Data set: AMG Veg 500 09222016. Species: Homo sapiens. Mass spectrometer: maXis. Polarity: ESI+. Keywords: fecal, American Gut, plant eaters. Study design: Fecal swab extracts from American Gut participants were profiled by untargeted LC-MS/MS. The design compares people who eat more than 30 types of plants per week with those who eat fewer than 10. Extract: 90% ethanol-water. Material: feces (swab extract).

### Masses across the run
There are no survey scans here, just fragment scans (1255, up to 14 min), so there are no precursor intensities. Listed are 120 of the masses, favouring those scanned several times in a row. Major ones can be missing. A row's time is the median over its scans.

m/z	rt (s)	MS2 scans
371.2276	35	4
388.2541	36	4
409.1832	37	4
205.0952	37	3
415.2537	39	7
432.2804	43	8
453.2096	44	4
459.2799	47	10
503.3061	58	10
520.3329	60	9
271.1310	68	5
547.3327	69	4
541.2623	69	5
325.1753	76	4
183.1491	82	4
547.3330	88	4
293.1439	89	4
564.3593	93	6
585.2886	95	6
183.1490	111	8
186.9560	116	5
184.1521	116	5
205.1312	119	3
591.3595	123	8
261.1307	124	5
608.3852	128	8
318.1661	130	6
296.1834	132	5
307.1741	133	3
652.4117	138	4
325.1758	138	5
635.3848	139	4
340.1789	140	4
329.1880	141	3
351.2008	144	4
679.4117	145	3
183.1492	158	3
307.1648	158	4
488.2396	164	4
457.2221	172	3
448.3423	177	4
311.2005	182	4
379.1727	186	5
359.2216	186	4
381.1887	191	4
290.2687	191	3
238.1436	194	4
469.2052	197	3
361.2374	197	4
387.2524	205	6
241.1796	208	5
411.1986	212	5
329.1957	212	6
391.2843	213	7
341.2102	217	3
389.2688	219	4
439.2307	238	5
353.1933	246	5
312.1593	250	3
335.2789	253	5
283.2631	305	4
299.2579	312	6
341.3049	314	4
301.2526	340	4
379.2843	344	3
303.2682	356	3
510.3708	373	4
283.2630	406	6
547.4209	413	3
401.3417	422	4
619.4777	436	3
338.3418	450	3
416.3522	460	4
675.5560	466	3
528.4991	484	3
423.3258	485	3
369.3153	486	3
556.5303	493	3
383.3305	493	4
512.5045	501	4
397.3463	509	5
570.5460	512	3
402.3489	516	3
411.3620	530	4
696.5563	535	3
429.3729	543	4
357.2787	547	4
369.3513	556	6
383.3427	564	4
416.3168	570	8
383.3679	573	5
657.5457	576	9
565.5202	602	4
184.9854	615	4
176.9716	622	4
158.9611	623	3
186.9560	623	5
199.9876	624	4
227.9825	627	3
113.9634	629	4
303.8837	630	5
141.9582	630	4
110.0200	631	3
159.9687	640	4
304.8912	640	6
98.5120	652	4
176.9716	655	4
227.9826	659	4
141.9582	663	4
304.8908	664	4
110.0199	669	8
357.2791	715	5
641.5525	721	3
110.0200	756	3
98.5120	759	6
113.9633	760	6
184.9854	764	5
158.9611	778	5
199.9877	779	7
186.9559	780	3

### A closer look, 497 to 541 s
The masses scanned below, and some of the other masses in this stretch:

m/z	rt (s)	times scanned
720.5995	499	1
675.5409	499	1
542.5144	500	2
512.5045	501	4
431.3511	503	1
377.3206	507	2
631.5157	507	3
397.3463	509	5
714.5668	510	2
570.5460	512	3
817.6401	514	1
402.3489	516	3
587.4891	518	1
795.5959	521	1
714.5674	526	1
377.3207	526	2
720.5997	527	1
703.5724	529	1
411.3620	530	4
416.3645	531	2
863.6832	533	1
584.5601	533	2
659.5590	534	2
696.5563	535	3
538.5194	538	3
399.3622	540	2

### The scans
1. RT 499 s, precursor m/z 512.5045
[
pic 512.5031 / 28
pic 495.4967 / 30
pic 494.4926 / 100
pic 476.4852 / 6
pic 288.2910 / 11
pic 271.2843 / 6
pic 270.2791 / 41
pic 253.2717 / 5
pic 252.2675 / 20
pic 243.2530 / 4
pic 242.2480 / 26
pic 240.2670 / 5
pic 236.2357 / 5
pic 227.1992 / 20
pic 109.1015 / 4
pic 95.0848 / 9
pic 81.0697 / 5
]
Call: Ion C32H66NO3+, likely [M+H]+ of C32H65NO3; structure open. Confidence 0.99. Class: Sphingolipids.
Assigned peaks: 81.0697 C6H9+; 95.0848 C7H11+; 109.1015 C8H13+; 227.1992 C14H27O2+; 242.2480 C15H32NO+; 252.2675 C17H34N+; 270.2791 C17H36NO+; 494.4926 C32H64NO2+; 512.5031 C32H66NO3+ (precursor)

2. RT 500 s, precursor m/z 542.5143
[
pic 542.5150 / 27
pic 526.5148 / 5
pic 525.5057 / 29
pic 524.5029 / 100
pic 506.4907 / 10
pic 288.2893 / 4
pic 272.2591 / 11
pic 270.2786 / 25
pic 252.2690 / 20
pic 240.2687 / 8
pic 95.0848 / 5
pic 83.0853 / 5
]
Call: Ion C33H68NO4+, likely [M+H]+ of C33H67NO4; structure open. Confidence 1.00. Class: Sphingolipids.
Assigned peaks: 83.0853 C6H11+; 95.0848 C7H11+; 240.2687 C16H34N+; 252.2690 C17H34N+; 270.2786 C17H36NO+; 288.2893 C17H38NO2+; 506.4907 C33H64NO2+; 524.5029 C33H66NO3+; 542.5150 C33H68NO4+ (precursor)

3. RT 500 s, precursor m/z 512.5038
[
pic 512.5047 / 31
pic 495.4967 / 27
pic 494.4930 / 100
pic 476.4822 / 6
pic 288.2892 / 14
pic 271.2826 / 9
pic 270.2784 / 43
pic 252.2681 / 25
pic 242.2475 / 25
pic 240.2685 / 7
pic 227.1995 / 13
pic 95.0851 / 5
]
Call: Ion C32H66NO3+, likely [M+H]+ of C32H65NO3; structure open. Confidence 1.00. Class: Sphingolipids.
Assigned peaks: 95.0851 C7H11+; 227.1995 C14H27O2+; 240.2685 C16H34N+; 242.2475 C15H32NO+; 252.2681 C17H34N+; 270.2784 C17H36NO+; 288.2892 C17H38NO2+; 476.4822 C32H62NO+; 494.4930 C32H64NO2+; 512.5047 C32H66NO3+ (precursor)

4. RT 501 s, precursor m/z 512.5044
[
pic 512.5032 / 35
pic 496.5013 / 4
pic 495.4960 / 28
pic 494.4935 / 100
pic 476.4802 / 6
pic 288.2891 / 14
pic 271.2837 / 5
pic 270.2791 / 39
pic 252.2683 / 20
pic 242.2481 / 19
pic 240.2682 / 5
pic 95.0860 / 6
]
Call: Ion C32H66NO3+, likely [M+H]+ of C32H65NO3; structure open. Confidence 1.00. Class: Sphingolipids.
Assigned peaks: 95.0860 C7H11+; 240.2682 C16H34N+; 242.2481 C15H32NO+; 252.2683 C17H34N+; 270.2791 C17H36NO+; 288.2891 C17H38NO2+; 476.4802 C32H62NO+; 494.4935 C32H64NO2+; 512.5032 C32H66NO3+ (precursor)

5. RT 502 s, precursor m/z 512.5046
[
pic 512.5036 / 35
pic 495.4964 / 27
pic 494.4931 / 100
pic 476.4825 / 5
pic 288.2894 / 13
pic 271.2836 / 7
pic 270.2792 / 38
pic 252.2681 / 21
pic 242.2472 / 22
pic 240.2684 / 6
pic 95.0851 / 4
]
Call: Ion C32H66NO3+, likely [M+H]+ of C32H65NO3; structure open. Confidence 1.00. Class: Sphingolipids.
Assigned peaks: 95.0851 C7H11+; 240.2684 C16H34N+; 242.2472 C15H32NO+; 252.2681 C17H34N+; 270.2792 C17H36NO+; 288.2894 C17H38NO2+; 476.4825 C32H62NO+; 494.4931 C32H64NO2+; 512.5036 C32H66NO3+ (precursor)

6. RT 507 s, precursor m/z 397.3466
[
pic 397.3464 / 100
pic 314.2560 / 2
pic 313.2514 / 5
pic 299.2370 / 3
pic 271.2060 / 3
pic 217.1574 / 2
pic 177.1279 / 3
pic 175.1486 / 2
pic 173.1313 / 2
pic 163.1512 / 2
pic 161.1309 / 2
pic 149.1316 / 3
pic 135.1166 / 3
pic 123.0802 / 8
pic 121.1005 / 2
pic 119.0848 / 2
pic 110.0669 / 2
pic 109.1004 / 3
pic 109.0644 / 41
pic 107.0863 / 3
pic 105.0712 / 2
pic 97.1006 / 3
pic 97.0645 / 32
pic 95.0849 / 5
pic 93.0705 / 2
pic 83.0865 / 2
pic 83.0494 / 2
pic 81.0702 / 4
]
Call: Ion C28H45O+, likely [M+H]+ of C28H44O; structure open. Confidence 0.95. Class: Steroids and steroid derivatives.
Assigned peaks: 81.0702 C6H9+; 83.0494 C5H7O+; 93.0705 C7H9+; 95.0849 C7H11+; 97.0645 C6H9O+; 97.1006 C7H13+; 109.0644 C7H9O+; 109.1004 C8H13+; 119.0848 C9H11+; 121.1005 C9H13+; 123.0802 C8H11O+; 135.1166 C10H15+; 149.1316 C11H17+; 173.1313 C13H17+; 175.1486 C13H19+; 177.1279 C12H17O+; 217.1574 C15H21O+; 271.2060 C19H27O+; 299.2370 C21H31O+; 313.2514 C22H33O+; 397.3464 C28H45O+ (precursor)

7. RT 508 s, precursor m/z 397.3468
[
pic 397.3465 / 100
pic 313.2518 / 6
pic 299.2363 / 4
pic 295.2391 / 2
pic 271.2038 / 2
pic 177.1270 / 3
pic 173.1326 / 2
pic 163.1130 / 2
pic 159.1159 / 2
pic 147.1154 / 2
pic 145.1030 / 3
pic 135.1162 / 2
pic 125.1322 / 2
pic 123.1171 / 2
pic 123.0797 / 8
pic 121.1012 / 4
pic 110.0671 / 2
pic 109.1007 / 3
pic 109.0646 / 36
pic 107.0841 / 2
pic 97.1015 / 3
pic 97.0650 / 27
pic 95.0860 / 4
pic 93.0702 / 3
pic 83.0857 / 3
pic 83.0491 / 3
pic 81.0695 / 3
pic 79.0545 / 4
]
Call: Ion C28H45O+, likely [M+H]+ of C28H44O; structure open. Confidence 0.94. Class: Steroids and steroid derivatives.
Assigned peaks: 79.0545 C6H7+; 81.0695 C6H9+; 83.0491 C5H7O+; 83.0857 C6H11+; 93.0702 C7H9+; 95.0860 C7H11+; 97.0650 C6H9O+; 97.1015 C7H13+; 109.0646 C7H9O+; 109.1007 C8H13+; 121.1012 C9H13+; 123.0797 C8H11O+; 123.1171 C9H15+; 125.1322 C9H17+; 135.1162 C10H15+; 159.1159 C12H15+; 173.1326 C13H17+; 177.1270 C12H17O+; 299.2363 C21H31O+; 313.2518 C22H33O+; 397.3465 C28H45O+ (precursor)

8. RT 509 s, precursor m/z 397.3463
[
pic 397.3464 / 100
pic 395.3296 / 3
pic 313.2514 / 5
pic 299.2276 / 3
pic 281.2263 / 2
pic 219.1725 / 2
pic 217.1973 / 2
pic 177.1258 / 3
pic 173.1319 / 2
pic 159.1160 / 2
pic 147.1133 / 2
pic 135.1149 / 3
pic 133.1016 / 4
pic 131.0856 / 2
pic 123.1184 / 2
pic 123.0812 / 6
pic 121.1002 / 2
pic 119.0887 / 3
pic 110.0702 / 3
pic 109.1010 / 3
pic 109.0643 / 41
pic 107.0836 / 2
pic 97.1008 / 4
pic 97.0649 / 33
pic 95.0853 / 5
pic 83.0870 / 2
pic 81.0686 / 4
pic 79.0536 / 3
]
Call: Ion C28H45O+, likely [M+H]+ of C28H44O; structure open. Confidence 0.95. Class: Steroids and steroid derivatives.
Assigned peaks: 79.0536 C6H7+; 95.0853 C7H11+; 97.0649 C6H9O+; 97.1008 C7H13+; 109.0643 C7H9O+; 109.1010 C8H13+; 121.1002 C9H13+; 131.0856 C10H11+; 133.1016 C10H13+; 159.1160 C12H15+; 173.1319 C13H17+; 281.2263 C21H29+; 313.2514 C22H33O+; 397.3464 C28H45O+ (precursor)

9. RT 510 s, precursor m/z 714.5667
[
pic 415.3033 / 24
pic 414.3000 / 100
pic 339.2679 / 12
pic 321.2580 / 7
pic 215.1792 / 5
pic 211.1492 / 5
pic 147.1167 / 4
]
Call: Ion C44H76NO6+, likely [M+H]+ of C44H75NO6; structure open. Confidence 0.91. Class: Steroids and steroid derivatives.
Assigned peaks: 147.1167 C11H15+; 215.1792 C16H23+; 321.2580 C24H33+; 339.2679 C24H35O+; 414.3000 C26H40NO3+
Structure candidates for C44H75NO6 [M+H]+, most likely first: CCCCCCCCC=CCCCCCCCC(=O)OC1CCC2(C)C(CCC3C2CC(O)C2(C)C(C(C)CCC(=O)NCC(=O)O)CCC32)C1 (in silico): 14%; not listed: 86%

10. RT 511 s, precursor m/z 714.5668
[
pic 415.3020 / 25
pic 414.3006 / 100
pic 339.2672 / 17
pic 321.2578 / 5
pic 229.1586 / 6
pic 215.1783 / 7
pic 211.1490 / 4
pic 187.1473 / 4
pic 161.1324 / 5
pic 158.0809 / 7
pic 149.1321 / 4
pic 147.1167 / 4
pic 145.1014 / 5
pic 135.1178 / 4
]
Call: Ion C44H76NO6+, likely [M+H]+ of C44H75NO6; structure open. Confidence 0.94. Class: Steroids and steroid derivatives.
Assigned peaks: 145.1014 C11H13+; 147.1167 C11H15+; 149.1321 C11H17+; 158.0809 C7H12NO3+; 161.1324 C12H17+; 187.1473 C14H19+; 215.1783 C16H23+; 229.1586 C16H21O+; 321.2578 C24H33+; 339.2672 C24H35O+; 414.3006 C26H40NO3+
Structure candidates for C44H75NO6 [M+H]+, most likely first: CCCCCCCCC=CCCCCCCCC(=O)OC1CCC2(C)C(CCC3C2CC(O)C2(C)C(C(C)CCC(=O)NCC(=O)O)CCC32)C1 (in silico): 10%; CCCCCCCCC=CCCCCCCCC(=O)OC1CC2C(CCC3CC(O)CCC32C)C2CCC(C(C)CCC(=O)NCC(=O)O)C12C (in silico): 3%; not listed: 87%

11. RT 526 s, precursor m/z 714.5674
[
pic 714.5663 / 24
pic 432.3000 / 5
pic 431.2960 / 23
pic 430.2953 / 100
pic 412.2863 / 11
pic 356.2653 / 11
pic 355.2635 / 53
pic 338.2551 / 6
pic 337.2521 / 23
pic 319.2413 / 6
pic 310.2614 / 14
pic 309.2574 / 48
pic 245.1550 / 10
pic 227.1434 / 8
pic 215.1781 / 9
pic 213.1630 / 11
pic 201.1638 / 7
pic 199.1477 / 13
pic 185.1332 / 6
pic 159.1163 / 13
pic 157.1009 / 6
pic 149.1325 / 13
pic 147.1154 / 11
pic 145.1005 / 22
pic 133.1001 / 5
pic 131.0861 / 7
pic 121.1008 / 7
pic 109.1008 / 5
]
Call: Ion C44H76NO6+, likely [M+H]+ of C44H75NO6; structure open. Confidence 0.92. Class: Steroids and steroid derivatives.
Assigned peaks: 109.1008 C8H13+; 121.1008 C9H13+; 131.0861 C10H11+; 133.1001 C10H13+; 145.1005 C11H13+; 149.1325 C11H17+; 157.1009 C12H13+; 159.1163 C12H15+; 199.1477 C15H19+; 201.1638 C15H21+; 213.1630 C16H21+; 215.1781 C16H23+; 227.1434 C16H19O+; 309.2574 C23H33+; 319.2413 C24H31+; 337.2521 C24H33O+; 355.2635 C24H35O2+; 430.2953 C26H40NO4+; 714.5663 C44H76NO6+ (precursor)
Structure candidates for C44H75NO6 [M+H]+, most likely first: CCCCCCCCCCCCCCCCCC(=O)OC1CCC2(C)C(CCC3C2CC(=O)C2(C)C(C(C)CCC(=O)NCC(=O)O)CCC32)C1 (in silico): 19%; not listed: 81%

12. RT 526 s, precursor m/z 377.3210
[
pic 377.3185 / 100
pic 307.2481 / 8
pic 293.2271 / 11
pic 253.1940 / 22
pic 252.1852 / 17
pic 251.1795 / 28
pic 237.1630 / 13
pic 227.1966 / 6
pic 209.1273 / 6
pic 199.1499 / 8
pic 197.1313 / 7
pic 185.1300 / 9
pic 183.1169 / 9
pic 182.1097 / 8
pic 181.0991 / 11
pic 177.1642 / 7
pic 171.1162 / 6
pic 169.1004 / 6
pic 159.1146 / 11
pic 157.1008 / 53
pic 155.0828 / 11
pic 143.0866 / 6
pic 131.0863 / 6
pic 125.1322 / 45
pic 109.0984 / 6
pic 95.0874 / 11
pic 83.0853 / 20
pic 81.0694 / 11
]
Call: Composition C28H41+; not identified further. Confidence 0.99. Class: Steroids and steroid derivatives.
Assigned peaks: 81.0694 C6H9+; 83.0853 C6H11+; 125.1322 C9H17+; 157.1008 C12H13+; 169.1004 C13H13+; 171.1162 C13H15+; 177.1642 C13H21+; 183.1169 C14H15+; 197.1313 C15H17+; 237.1630 C18H21+; 251.1795 C19H23+; 253.1940 C19H25+; 377.3185 C28H41+ (precursor)

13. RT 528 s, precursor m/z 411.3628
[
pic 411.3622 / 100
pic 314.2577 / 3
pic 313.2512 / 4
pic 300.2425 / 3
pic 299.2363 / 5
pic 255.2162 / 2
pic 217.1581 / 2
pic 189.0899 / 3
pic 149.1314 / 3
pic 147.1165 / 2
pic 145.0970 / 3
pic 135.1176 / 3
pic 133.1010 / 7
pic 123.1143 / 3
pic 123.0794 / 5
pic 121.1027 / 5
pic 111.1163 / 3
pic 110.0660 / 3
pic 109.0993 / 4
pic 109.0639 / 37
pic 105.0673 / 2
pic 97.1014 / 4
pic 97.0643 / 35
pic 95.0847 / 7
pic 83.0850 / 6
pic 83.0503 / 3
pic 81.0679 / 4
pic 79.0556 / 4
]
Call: Ion C29H47O+, likely [M+H]+ of C29H46O; structure open. Confidence 0.96. Class: Steroids and steroid derivatives.
Assigned peaks: 83.0850 C6H11+; 95.0847 C7H11+; 97.0643 C6H9O+; 97.1014 C7H13+; 109.0639 C7H9O+; 111.1163 C8H15+; 123.0794 C8H11O+; 133.1010 C10H13+; 147.1165 C11H15+; 149.1314 C11H17+; 217.1581 C15H21O+; 299.2363 C21H31O+; 313.2512 C22H33O+; 411.3622 C29H47O+ (precursor)
Structure candidates for C29H46O [M+H]+, most likely first: Stigmasta-4,22-dien-3-one, CCC(C=CC(C)C1CCC2C3CCC4=CC(=O)CCC4(C)C3CCC12C)C(C)C: 21%; C=C(CCC(C)C1CCC2C3CCC4=CC(=O)CCC4(C)C3CCC12C)C(C)CC: 3%; not listed: 76%

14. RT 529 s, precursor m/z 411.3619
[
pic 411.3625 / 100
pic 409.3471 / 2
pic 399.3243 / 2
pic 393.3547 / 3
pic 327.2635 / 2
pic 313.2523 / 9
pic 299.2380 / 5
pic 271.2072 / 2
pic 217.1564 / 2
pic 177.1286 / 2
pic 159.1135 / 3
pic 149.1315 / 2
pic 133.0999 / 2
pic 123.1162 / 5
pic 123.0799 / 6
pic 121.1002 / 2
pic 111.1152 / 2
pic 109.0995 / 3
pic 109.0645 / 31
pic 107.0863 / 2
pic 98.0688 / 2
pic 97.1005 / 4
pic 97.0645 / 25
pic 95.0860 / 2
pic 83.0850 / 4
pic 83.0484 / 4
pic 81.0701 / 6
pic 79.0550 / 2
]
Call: Ion C29H47O+, likely [M+H]+ of C29H46O; structure open. Confidence 0.96. Class: Steroids and steroid derivatives.
Assigned peaks: 79.0550 C6H7+; 81.0701 C6H9+; 83.0484 C5H7O+; 83.0850 C6H11+; 95.0860 C7H11+; 97.0645 C6H9O+; 97.1005 C7H13+; 107.0863 C8H11+; 109.0645 C7H9O+; 121.1002 C9H13+; 123.0799 C8H11O+; 123.1162 C9H15+; 133.0999 C10H13+; 149.1315 C11H17+; 313.2523 C22H33O+; 411.3625 C29H47O+ (precursor)
Structure candidates for C29H46O [M+H]+, most likely first: Stigmasta-4,22-dien-3-one, CCC(C=CC(C)C1CCC2C3CCC4=CC(=O)CCC4(C)C3CCC12C)C(C)C: 21%; C=C(CCC(C)C1CCC2C3CCC4=CC(=O)CCC4(C)C3CCC12C)C(C)CC: 3%; not listed: 76%

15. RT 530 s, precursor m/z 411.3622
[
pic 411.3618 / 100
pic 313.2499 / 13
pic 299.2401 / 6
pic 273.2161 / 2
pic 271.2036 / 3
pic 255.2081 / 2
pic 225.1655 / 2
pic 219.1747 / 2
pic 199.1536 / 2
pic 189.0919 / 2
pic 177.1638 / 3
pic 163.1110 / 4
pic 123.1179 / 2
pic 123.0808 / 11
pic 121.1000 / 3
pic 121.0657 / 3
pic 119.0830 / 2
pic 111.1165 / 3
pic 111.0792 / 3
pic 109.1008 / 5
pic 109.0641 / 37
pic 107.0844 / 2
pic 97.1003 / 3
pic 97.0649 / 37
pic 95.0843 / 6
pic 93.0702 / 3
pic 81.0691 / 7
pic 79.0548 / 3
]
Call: Ion C29H47O+, likely [M+H]+ of C29H46O; structure open. Confidence 0.95. Class: Steroids and steroid derivatives.
Assigned peaks: 79.0548 C6H7+; 81.0691 C6H9+; 93.0702 C7H9+; 97.0649 C6H9O+; 97.1003 C7H13+; 107.0844 C8H11+; 109.0641 C7H9O+; 109.1008 C8H13+; 111.1165 C8H15+; 121.1000 C9H13+; 123.0808 C8H11O+; 163.1110 C11H15O+; 177.1638 C13H21+; 219.1747 C15H23O+; 411.3618 C29H47O+ (precursor)
Structure candidates for C29H46O [M+H]+, most likely first: Stigmasta-4,22-dien-3-one, CCC(C=CC(C)C1CCC2C3CCC4=CC(=O)CCC4(C)C3CCC12C)C(C)C: 21%; C=C(CCC(C)C1CCC2C3CCC4=CC(=O)CCC4(C)C3CCC12C)C(C)CC: 3%; not listed: 76%

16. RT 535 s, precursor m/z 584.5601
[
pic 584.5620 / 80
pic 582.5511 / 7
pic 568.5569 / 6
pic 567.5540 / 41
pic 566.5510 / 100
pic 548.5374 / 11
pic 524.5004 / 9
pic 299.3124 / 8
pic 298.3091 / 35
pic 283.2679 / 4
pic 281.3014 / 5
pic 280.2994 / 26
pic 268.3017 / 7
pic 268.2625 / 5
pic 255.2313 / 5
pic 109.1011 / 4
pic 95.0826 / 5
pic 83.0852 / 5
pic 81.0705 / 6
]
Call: Ion C36H74NO4+, likely [M+H]+ of C36H73NO4; structure open. Confidence 0.97. Class: Sphingolipids.
Assigned peaks: 81.0705 C6H9+; 83.0852 C6H11+; 109.1011 C8H13+; 255.2313 C16H31O2+; 268.2625 C17H34NO+; 280.2994 C19H38N+; 298.3091 C19H40NO+; 548.5374 C36H70NO2+; 566.5510 C36H72NO3+; 584.5620 C36H74NO4+ (precursor)

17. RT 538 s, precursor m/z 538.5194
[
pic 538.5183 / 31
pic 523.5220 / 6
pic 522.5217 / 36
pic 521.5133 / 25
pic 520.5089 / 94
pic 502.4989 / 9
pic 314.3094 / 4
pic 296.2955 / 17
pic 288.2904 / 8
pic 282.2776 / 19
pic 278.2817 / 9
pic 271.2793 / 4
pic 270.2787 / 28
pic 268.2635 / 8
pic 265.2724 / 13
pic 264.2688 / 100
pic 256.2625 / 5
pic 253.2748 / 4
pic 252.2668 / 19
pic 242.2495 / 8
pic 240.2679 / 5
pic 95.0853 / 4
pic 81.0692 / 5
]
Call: The fragments point to ceramide: Cer 18:1;O2/16:0, C34H67NO3, [M+H]+.
Assigned peaks: 81.0692 C6H9+; 95.0853 C7H11+; 240.2679 C16H34N+; 256.2625 C16H34NO+; 264.2688 C18H34N+; 268.2635 C17H34NO+; 270.2787 C17H36NO+; 282.2776 C18H36NO+; 520.5089 C34H66NO2+; 538.5183 C34H68NO3+ (precursor)

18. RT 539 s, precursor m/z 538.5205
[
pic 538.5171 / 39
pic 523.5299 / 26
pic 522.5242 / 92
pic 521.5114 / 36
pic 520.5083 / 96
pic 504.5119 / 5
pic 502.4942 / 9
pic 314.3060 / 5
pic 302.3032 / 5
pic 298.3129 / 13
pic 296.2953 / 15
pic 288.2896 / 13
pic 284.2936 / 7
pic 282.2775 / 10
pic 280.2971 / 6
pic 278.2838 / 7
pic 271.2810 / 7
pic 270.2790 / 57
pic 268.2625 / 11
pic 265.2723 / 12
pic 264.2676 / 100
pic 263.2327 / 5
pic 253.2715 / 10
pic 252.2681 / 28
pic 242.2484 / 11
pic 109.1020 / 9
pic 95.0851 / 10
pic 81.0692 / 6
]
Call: Cer 18:1;O2/16:0, C34H67NO3, [M+H]+; ceramide by its class-specific fragments.
Assigned peaks: 81.0692 C6H9+; 95.0851 C7H11+; 252.2681 C17H34N+; 264.2676 C18H34N+; 268.2625 C17H34NO+; 270.2790 C17H36NO+; 278.2838 C19H36N+; 284.2936 C18H38NO+; 288.2896 C17H38NO2+; 520.5083 C34H66NO2+; 538.5171 C34H68NO3+ (precursor)

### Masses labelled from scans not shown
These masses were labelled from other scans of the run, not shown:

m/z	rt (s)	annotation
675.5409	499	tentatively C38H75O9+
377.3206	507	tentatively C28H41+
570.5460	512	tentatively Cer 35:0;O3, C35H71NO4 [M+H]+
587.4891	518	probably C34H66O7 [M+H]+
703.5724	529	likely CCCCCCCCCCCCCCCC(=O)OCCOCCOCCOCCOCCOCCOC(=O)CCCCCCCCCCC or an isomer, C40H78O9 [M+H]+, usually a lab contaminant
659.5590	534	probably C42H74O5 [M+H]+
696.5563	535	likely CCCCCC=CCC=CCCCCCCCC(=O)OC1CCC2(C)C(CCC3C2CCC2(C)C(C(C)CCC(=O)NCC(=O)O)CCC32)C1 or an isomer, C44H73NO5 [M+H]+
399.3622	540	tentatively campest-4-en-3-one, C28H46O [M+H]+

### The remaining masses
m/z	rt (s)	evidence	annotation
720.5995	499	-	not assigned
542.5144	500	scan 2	probably C33H67NO4 [M+H]+
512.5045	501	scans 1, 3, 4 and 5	probably C32H65NO3 [M+H]+
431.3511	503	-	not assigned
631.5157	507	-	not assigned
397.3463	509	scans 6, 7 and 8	probably C28H44O [M+H]+
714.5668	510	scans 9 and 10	probably C44H75NO6 [M+H]+
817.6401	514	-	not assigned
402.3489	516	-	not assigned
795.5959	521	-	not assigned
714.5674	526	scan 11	probably C44H75NO6 [M+H]+
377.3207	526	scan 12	C28H41+
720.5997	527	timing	probably [M+NH4]+ of the molecule that gives 703.5724 (C40H78O9), usually a lab contaminant
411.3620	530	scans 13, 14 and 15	probably C29H46O [M+H]+
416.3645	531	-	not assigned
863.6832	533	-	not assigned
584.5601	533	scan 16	probably C36H73NO4 [M+H]+
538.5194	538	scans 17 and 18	Cer 18:1;O2/16:0, C34H67NO3 [M+H]+

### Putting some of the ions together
- At 529 s, 2 masses probably come from one molecule, likely CCCCCCCCCCCCCCCC(=O)OCCOCCOCCOCCOCCOCCOC(=O)CCCCCCCCCCC or an isomer (C40H78O9), usually a lab contaminant: 703.5724 [M+H]+ and 720.5997 [M+NH4]+.